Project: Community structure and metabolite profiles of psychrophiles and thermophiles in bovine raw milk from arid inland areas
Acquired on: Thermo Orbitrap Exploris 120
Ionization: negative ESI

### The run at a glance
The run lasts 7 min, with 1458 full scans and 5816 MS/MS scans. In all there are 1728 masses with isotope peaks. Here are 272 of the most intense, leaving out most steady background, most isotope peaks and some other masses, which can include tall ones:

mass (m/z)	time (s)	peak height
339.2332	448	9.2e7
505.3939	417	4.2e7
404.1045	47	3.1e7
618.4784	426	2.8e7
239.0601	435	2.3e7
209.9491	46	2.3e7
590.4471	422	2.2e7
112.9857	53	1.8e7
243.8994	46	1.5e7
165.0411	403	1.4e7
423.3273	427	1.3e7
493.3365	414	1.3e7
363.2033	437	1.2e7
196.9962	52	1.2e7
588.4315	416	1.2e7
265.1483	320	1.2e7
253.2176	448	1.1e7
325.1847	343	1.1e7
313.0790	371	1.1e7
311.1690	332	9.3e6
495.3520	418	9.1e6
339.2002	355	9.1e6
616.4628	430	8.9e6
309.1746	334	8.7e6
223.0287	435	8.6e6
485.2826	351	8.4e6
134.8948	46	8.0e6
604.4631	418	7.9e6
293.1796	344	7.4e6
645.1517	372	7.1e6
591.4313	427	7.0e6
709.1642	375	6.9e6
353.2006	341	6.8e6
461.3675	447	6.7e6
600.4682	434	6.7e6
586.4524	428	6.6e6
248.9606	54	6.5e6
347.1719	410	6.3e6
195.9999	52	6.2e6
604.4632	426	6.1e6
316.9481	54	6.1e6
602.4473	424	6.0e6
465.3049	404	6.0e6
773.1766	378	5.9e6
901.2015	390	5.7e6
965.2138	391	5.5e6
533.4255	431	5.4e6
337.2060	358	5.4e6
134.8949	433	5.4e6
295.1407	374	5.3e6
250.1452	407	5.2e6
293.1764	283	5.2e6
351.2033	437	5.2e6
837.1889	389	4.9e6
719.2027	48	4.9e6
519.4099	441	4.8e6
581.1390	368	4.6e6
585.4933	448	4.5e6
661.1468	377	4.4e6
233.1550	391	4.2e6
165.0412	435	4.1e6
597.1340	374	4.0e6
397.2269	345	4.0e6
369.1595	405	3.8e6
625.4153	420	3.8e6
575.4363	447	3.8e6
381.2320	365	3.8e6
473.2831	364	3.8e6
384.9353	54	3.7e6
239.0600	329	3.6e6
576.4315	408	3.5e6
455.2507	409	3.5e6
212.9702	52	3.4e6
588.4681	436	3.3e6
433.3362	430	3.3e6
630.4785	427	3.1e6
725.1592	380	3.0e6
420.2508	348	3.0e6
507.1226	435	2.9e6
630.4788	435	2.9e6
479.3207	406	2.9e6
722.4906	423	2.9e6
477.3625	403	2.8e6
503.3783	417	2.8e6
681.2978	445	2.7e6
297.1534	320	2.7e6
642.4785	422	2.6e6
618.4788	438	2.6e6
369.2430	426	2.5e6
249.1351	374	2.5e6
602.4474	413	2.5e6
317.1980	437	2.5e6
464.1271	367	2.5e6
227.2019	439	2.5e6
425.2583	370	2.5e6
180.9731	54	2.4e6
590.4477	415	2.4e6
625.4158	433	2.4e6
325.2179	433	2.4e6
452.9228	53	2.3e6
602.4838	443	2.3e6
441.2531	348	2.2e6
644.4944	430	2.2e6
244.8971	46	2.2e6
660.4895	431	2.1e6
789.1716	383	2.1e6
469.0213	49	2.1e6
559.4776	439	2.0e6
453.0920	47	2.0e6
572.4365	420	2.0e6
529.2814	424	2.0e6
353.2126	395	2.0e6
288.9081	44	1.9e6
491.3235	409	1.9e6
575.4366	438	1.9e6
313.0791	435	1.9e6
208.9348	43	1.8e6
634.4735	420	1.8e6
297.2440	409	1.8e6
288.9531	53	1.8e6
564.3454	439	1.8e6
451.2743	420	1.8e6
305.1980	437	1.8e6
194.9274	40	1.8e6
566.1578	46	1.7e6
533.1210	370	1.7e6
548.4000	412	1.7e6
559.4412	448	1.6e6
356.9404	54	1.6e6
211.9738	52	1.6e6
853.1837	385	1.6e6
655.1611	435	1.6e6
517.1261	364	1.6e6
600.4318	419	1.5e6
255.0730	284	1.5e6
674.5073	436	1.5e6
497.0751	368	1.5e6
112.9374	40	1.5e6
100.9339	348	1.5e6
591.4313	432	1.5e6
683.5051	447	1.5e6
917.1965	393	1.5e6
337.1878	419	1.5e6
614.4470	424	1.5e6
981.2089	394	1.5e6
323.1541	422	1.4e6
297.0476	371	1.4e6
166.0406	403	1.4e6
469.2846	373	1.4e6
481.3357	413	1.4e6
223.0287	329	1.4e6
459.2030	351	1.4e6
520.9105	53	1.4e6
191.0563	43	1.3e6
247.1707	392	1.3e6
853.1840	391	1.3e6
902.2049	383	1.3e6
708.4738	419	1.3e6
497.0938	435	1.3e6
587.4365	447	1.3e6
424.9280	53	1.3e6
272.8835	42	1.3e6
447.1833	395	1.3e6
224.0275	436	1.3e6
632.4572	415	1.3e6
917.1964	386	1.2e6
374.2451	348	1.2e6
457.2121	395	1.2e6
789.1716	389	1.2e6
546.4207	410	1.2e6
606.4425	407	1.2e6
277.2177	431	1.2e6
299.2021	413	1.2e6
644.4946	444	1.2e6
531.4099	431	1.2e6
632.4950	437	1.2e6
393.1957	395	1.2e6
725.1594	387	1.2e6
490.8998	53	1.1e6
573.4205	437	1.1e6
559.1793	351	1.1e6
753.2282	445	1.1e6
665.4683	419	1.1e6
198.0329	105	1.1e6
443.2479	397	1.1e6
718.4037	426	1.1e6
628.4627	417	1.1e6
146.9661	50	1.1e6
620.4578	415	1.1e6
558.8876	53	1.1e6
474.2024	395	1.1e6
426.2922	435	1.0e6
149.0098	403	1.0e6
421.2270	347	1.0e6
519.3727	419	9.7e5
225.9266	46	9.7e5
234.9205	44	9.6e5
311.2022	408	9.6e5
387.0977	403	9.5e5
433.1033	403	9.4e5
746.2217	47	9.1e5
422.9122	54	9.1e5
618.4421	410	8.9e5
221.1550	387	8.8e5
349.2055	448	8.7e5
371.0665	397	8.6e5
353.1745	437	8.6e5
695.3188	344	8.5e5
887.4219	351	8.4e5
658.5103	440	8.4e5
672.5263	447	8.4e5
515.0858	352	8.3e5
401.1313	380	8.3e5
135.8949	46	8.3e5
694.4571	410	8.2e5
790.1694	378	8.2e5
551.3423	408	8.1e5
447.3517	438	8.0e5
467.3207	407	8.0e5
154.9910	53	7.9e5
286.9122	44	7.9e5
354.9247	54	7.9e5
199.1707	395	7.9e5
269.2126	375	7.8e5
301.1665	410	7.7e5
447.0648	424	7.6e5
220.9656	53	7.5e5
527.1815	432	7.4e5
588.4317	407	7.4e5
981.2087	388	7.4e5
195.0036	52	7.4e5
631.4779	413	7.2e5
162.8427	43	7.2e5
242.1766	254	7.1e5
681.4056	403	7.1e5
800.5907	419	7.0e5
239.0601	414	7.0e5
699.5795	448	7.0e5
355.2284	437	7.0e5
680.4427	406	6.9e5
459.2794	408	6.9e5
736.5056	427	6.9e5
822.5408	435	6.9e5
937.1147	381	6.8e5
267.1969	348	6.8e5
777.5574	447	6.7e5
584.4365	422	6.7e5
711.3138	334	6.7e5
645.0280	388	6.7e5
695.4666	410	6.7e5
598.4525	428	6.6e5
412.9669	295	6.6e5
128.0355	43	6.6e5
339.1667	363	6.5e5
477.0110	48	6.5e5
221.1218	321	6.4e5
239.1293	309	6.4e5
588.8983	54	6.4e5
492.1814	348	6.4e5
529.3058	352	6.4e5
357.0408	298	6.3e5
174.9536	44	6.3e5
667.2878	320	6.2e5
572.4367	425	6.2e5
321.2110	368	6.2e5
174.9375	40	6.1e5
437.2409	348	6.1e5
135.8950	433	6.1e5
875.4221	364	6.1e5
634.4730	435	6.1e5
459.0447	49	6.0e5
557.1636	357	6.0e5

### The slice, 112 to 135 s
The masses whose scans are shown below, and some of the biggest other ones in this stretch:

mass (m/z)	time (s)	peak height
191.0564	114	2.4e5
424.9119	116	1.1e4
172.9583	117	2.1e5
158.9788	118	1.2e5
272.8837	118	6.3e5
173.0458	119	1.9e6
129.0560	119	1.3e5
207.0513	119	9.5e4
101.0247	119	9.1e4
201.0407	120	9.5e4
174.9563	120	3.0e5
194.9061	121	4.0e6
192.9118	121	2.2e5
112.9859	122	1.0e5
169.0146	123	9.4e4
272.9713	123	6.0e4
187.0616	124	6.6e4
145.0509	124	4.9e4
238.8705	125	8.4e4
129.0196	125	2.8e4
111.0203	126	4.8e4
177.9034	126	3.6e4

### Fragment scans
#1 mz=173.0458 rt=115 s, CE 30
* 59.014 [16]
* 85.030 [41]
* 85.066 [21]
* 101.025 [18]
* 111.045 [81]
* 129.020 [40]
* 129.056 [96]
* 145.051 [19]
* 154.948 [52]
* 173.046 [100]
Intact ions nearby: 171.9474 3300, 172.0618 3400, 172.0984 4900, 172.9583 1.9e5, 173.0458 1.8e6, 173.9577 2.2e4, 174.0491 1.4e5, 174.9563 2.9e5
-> Fragment formulas: 129.056 C6H9O3-, 111.045 C6H7O2-, 85.030 C4H5O2-. C7H9O5-; most likely C7H10O5 as [M-H]-. No structure assigned.
Ranked candidates for C7H10O5 [M-H]-:
2-Oxoheptanedioic acid, O=C(O)CCCCC(=O)C(=O)O 0.30
C=C(C(=O)O)C(O)CCC(=O)O (in silico) 0.05
2-(2-oxoethyl)pentanedioic acid, O=CCC(CCC(=O)O)C(=O)O 0.04
O=C(O)CCC1OC(=O)CC1O (in silico) 0.03
something else 0.58

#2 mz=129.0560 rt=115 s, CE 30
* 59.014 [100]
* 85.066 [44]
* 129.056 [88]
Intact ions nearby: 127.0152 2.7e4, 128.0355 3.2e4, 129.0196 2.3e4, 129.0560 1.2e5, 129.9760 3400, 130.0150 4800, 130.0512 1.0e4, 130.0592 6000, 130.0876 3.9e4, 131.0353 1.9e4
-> Peaks explained: 85.066 C5H9O-, 59.014 C2H3O2-. Composition C6H9O3-; not identified further.

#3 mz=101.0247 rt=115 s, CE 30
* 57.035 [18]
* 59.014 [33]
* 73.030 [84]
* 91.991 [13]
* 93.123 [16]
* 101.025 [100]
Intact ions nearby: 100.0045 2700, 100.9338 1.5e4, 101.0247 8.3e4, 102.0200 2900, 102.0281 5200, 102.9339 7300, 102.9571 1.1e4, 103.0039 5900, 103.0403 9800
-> Fragment formulas: 73.030 C3H5O2-, 59.014 C2H3O2-. Composition C4H5O3-; not identified further.

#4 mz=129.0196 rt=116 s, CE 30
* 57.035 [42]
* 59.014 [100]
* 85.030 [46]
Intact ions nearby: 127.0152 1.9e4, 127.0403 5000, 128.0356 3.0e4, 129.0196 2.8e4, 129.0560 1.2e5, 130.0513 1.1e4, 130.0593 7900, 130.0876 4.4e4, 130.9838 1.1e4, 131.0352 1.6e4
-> Peaks explained: 85.030 C4H5O2-, 59.014 C2H3O2-. C5H5O4-; most likely C5H6O4 as [M-H]-. No structure assigned.
Ranked candidates for C5H6O4 [M-H]-:
Acetylpyruvic acid, CC(=O)CC(=O)C(=O)O 0.21
5-ethyl-1,3-dioxolane-2,4-dione, CCC1OC(=O)OC1=O 0.09
something else 0.70

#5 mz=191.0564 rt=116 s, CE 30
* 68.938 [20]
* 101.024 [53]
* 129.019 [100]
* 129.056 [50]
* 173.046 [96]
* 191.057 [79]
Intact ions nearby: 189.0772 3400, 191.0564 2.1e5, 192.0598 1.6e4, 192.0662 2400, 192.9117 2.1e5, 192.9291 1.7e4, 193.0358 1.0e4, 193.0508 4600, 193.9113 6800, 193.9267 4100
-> Fragments: 173.046 C7H9O5-, 129.019 C5H5O4-, 101.024 C4H5O3-. Composition C7H11O6-; not identified further.

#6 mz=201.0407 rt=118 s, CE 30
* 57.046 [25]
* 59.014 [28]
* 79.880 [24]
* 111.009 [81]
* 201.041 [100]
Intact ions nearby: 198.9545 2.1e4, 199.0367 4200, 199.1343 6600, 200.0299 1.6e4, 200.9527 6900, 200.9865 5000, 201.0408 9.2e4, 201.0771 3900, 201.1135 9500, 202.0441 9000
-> Fragment formulas: 111.009 C5H3O3-, 59.014 C2H3O2-. Composition C8H9O6-; not identified further.
Ranked candidates for C8H10O6 [M-H]-:
2-(1,2-dihydroxypropyl)-1,3-dioxepine-4,7-dione, CC(O)C(O)C1OC(=O)C=CC(=O)O1 0.26
[5-(2-hydroxyethyl)-2-oxo-1,3-dioxol-4-yl]methyl acetate, CC(=O)OCc1oc(=O)oc1CCO 0.11
CC(=O)OC1C=COC(C(=O)O)C1O 0.11
2-[2-(2-ethoxy-2-oxoethyl)-3-oxooxiran-2-yl]acetic acid, CCOC(=O)CC1(CC(=O)O)OC1=O 0.10
something else 0.42

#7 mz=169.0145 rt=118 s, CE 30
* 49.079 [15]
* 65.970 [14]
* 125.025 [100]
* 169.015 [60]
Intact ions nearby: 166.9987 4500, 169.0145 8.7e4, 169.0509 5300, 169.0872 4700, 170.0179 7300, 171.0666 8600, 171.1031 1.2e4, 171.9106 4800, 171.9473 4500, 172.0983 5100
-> C7H5O5-; most likely C7H6O5 as [M-H]-. No structure assigned.

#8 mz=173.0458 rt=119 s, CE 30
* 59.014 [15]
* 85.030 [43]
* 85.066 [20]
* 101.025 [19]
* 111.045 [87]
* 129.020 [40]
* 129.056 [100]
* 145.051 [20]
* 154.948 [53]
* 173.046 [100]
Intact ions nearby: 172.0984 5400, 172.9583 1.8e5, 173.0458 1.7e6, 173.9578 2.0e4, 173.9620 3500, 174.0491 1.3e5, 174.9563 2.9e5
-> Fragments: 129.056 C6H9O3-, 111.045 C6H7O2-, 85.030 C4H5O2-. C7H9O5-; most likely C7H10O5 as [M-H]-. No structure assigned.
Ranked candidates for C7H10O5 [M-H]-:
2-Oxoheptanedioic acid, O=C(O)CCCCC(=O)C(=O)O 0.30
C=C(C(=O)O)C(O)CCC(=O)O (in silico) 0.05
2-(2-oxoethyl)pentanedioic acid, O=CCC(CCC(=O)O)C(=O)O 0.04
O=C(O)CCC1OC(=O)CC1O (in silico) 0.03
something else 0.58

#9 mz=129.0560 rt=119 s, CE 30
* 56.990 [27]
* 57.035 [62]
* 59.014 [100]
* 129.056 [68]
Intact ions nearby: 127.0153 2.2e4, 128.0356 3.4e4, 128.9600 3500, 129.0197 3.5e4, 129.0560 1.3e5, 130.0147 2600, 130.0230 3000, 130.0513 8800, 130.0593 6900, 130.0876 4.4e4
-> Fragments: 59.014 C2H3O2-, 57.035 C3H5O-. Composition C6H9O3-; not identified further.

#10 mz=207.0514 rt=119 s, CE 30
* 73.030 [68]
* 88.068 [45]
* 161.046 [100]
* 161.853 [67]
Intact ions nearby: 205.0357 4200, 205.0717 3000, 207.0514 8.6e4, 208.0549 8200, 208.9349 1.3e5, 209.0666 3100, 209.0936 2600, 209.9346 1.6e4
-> Fragment formulas: 161.046 C6H9O5-, 73.030 C3H5O2-. Composition C7H11O7-; not identified further.

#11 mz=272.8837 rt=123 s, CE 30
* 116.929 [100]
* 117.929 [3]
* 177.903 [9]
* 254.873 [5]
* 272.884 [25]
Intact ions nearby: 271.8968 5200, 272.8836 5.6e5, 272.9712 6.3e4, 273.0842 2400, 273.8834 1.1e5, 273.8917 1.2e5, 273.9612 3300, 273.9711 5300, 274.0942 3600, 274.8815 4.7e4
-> Likely inorganic or metal-containing ion.

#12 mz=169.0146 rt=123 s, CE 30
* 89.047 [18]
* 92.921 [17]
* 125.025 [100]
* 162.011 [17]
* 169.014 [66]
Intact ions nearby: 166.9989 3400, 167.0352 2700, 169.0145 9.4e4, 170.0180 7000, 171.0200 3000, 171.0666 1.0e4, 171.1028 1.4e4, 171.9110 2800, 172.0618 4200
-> C7H5O5-; most likely C7H6O5 as [M-H]-. No structure assigned.

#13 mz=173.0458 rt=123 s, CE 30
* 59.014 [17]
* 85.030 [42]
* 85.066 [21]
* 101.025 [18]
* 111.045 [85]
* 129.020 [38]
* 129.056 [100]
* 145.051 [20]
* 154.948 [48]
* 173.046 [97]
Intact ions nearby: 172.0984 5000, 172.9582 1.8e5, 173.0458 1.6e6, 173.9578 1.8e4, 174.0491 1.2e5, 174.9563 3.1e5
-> Fragment formulas: 129.056 C6H9O3-, 129.020 C5H5O4-, 111.045 C6H7O2-, 85.030 C4H5O2-. C7H9O5-; most likely C7H10O5 as [M-H]-. No structure assigned.
Ranked candidates for C7H10O5 [M-H]-:
2-Oxoheptanedioic acid, O=C(O)CCCCC(=O)C(=O)O 0.30
C=C(C(=O)O)C(O)CCC(=O)O (in silico) 0.05
2-(2-oxoethyl)pentanedioic acid, O=CCC(CCC(=O)O)C(=O)O 0.04
O=C(O)CCC1OC(=O)CC1O (in silico) 0.03
something else 0.58

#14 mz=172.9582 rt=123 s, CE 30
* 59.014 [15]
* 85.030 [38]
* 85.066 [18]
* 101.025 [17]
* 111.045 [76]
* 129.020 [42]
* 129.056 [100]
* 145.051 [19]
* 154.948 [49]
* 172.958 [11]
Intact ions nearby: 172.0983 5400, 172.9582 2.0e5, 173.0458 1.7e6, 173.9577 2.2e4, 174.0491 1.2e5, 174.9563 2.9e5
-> Precursor loses H2O to 154.948. The spectrum may be mixed.

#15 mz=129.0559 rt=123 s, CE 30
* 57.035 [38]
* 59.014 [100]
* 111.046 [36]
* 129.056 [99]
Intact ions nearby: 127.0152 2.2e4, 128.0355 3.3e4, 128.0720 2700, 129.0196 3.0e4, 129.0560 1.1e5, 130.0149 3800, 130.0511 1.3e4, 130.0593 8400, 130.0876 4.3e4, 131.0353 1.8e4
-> Peaks explained: 59.014 C2H3O2-, 57.035 C3H5O-. Composition C6H9O3-; not identified further.

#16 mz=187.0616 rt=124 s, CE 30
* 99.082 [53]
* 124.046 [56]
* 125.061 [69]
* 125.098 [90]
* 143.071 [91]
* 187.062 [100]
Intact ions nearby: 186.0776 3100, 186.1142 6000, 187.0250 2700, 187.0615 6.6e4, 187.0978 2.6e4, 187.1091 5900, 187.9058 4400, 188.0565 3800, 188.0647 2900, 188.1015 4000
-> Fragment formulas: 143.071 C7H11O3-, 125.061 C7H9O2-, 99.082 C6H11O-. C8H11O5-; most likely C8H12O5 as [M-H]-. No structure assigned.

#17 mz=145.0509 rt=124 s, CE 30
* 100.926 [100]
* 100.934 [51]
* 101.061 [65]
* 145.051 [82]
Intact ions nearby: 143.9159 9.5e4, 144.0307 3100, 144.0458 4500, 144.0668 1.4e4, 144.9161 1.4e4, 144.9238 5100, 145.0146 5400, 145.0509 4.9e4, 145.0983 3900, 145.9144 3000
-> Composition C6H9O4-; not identified further. Some main peaks are unassigned, so the spectrum may be mixed.

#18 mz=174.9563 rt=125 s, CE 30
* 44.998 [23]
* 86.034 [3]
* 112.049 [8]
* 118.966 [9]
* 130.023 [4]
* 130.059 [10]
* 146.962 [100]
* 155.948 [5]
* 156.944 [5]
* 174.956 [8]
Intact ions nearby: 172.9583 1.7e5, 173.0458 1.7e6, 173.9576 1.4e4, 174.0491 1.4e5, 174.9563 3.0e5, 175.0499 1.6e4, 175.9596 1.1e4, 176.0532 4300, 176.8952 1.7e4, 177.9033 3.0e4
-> Likely inorganic or metal-containing ion. A better scan would help confirm this.

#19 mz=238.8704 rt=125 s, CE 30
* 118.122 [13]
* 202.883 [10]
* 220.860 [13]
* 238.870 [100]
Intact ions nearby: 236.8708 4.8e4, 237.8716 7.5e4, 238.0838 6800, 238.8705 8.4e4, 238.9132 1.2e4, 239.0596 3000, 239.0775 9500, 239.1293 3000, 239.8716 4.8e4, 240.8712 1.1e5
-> Likely inorganic or metal-containing ion. A better scan would help confirm this.

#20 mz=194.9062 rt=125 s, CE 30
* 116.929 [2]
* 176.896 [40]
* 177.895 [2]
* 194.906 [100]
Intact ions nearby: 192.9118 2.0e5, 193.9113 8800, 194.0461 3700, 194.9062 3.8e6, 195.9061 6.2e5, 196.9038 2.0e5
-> Likely inorganic or metal-containing ion.

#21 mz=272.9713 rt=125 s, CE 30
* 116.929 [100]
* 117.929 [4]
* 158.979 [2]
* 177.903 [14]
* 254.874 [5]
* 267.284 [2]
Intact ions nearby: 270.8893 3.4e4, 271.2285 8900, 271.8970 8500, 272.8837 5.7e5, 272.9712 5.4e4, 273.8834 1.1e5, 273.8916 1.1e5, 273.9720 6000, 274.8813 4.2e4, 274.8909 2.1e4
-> Likely inorganic or metal-containing ion. The spectrum may be mixed.

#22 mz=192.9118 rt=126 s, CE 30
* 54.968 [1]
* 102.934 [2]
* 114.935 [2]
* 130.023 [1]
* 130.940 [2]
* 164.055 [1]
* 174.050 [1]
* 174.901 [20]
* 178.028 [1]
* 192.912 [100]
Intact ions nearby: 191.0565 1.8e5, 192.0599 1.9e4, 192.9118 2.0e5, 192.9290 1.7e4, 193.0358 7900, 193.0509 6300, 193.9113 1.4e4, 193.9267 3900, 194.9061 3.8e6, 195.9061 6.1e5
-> Likely inorganic or metal-containing ion.

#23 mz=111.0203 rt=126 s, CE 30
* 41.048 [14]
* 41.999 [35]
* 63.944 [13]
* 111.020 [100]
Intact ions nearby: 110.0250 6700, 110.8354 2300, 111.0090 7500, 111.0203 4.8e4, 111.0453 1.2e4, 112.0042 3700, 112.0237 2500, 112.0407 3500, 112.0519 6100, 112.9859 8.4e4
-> C4H3N2O2-; most likely C4H4N2O2 as [M-H]-. No structure assigned.
Ranked candidates for C4H4N2O2 [M-H]-:
Uracil, O=c1cc[nH]c(=O)[nH]1 0.41
4-methylidenepyrazolidine-3,5-dione, C=C1C(=O)NNC1=O 0.04
something else 0.55

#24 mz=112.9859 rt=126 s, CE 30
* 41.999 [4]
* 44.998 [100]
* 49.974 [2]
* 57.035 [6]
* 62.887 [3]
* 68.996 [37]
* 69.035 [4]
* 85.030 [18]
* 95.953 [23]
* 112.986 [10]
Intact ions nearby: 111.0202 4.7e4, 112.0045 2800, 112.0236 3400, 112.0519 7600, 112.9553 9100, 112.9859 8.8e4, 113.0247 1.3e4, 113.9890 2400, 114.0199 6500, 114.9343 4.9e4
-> Composition C2F3O2-; not identified further. Some main peaks are unassigned, so the spectrum may be mixed.

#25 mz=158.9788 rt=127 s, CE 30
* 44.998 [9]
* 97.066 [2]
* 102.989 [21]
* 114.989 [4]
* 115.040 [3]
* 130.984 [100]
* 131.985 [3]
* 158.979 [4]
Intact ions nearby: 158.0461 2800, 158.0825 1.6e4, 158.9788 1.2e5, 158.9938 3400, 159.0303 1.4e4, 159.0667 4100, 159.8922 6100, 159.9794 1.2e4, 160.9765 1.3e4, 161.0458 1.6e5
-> Likely magnesium adduct ion: MgC3H3O6-.

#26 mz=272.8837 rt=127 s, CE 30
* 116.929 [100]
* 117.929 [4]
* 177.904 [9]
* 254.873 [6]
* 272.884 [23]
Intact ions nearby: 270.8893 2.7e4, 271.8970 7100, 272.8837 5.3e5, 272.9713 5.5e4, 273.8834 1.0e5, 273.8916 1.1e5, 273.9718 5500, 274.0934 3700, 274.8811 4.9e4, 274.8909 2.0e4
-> Likely inorganic or metal-containing ion.

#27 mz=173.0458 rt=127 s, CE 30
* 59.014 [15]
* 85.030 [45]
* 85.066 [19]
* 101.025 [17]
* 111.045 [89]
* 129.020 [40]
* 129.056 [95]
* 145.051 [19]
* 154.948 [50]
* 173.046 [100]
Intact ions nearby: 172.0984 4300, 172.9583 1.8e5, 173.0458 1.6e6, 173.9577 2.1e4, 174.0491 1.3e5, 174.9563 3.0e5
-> Fragment formulas: 129.056 C6H9O3-, 111.045 C6H7O2-. C7H9O5-; most likely C7H10O5 as [M-H]-. No structure assigned.
Ranked candidates for C7H10O5 [M-H]-:
2-Oxoheptanedioic acid, O=C(O)CCCCC(=O)C(=O)O 0.30
C=C(C(=O)O)C(O)CCC(=O)O (in silico) 0.05
2-(2-oxoethyl)pentanedioic acid, O=CCC(CCC(=O)O)C(=O)O 0.04
O=C(O)CCC1OC(=O)CC1O (in silico) 0.03
something else 0.58

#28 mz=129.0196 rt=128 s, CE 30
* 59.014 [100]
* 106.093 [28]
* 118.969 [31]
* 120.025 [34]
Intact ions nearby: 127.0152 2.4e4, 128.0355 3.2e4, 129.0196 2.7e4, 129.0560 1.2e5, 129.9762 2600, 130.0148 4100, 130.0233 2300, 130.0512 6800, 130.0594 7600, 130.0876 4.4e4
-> Composition C5H5O4-; not identified further.

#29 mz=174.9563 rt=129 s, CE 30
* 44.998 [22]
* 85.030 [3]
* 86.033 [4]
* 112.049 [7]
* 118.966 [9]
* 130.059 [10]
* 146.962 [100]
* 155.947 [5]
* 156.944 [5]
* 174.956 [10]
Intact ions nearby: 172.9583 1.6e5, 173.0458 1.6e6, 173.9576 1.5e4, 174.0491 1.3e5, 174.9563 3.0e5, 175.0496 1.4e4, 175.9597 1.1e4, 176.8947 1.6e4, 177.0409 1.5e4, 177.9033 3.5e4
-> Likely inorganic or metal-containing ion. A better scan would help confirm this.

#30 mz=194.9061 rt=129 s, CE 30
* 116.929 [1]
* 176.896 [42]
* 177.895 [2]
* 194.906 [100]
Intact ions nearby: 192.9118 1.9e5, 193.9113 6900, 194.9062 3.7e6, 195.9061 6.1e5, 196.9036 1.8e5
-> Likely inorganic or metal-containing ion.

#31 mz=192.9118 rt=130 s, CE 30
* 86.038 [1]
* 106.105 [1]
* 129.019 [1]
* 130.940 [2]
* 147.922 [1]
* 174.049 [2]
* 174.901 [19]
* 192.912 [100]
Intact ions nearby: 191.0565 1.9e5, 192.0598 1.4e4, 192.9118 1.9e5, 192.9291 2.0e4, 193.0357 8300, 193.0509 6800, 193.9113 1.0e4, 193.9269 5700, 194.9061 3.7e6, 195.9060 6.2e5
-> Likely inorganic or metal-containing ion.

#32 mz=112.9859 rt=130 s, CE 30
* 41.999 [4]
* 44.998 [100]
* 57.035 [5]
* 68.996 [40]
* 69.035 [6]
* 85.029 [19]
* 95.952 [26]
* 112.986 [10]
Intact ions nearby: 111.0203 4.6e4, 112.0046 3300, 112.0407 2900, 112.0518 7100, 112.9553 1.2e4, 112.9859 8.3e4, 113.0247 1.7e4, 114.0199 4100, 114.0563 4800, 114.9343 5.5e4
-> Composition C2F3O2-; not identified further. Some main peaks are unassigned, so the spectrum may be mixed.

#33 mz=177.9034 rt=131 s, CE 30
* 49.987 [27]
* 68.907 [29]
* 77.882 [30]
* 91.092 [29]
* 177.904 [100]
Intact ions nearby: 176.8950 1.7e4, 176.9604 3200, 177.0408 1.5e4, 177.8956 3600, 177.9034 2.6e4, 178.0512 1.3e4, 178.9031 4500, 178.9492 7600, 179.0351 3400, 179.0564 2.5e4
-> Likely inorganic or metal-containing ion.

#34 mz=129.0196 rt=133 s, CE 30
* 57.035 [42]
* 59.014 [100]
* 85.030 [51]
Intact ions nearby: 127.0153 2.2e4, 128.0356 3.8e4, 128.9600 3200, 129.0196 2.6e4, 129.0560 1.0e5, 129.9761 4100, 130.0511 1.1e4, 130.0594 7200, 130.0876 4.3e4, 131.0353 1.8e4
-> Fragments: 85.030 C4H5O2-, 59.014 C2H3O2-, 57.035 C3H5O-. C5H5O4-; most likely C5H6O4 as [M-H]-. No structure assigned.
Ranked candidates for C5H6O4 [M-H]-:
Acetylpyruvic acid, CC(=O)CC(=O)C(=O)O 0.21
3,4-dioxopentanoic acid, CC(=O)C(=O)CC(=O)O 0.10
something else 0.69

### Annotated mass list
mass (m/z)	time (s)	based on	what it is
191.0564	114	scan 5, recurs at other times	C7H11O6- (perhaps background, or a peak's tail)
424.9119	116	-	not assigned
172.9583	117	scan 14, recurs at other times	not assigned (perhaps background, or a peak's tail)
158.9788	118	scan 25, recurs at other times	probably a magnesium adduct ion (perhaps background, or a peak's tail)
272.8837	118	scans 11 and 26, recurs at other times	probably an inorganic or metal-containing ion (perhaps background, or a peak's tail)
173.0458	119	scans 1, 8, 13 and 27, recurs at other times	probably C7H10O5 [M-H]- (perhaps background, or a peak's tail)
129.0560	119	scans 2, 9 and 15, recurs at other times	C6H9O3- (perhaps background, or a peak's tail)
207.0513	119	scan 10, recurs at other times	C7H11O7- (perhaps background, or a peak's tail)
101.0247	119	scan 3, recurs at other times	C4H5O3- (perhaps background, or a peak's tail)
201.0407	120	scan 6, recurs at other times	C8H9O6- (perhaps background, or a peak's tail)
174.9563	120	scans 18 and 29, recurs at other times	probably an inorganic or metal-containing ion (perhaps background, or a peak's tail)
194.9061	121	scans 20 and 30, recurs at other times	probably an inorganic or metal-containing ion (perhaps background, or a peak's tail)
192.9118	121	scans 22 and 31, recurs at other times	probably an inorganic or metal-containing ion (perhaps background, or a peak's tail)
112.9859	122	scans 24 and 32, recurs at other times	probably C2F3O2- (the spectrum may be mixed) (perhaps background, or a peak's tail)
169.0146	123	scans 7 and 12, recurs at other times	probably C7H6O5 [M-H]- (perhaps background, or a peak's tail)
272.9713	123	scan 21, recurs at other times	probably an inorganic or metal-containing ion (perhaps background, or a peak's tail)
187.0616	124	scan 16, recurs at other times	probably C8H12O5 [M-H]- (perhaps background, or a peak's tail)
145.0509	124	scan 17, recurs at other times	probably C6H9O4- (the spectrum may be mixed) (perhaps background, or a peak's tail)
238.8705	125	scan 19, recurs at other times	probably an inorganic or metal-containing ion (perhaps background, or a peak's tail)
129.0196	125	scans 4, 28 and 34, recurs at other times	probably C5H6O4 [M-H]- (perhaps background, or a peak's tail)
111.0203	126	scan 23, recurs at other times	probably C4H4N2O2 [M-H]- (perhaps background, or a peak's tail)
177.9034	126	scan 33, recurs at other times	probably an inorganic or metal-containing ion (perhaps background, or a peak's tail)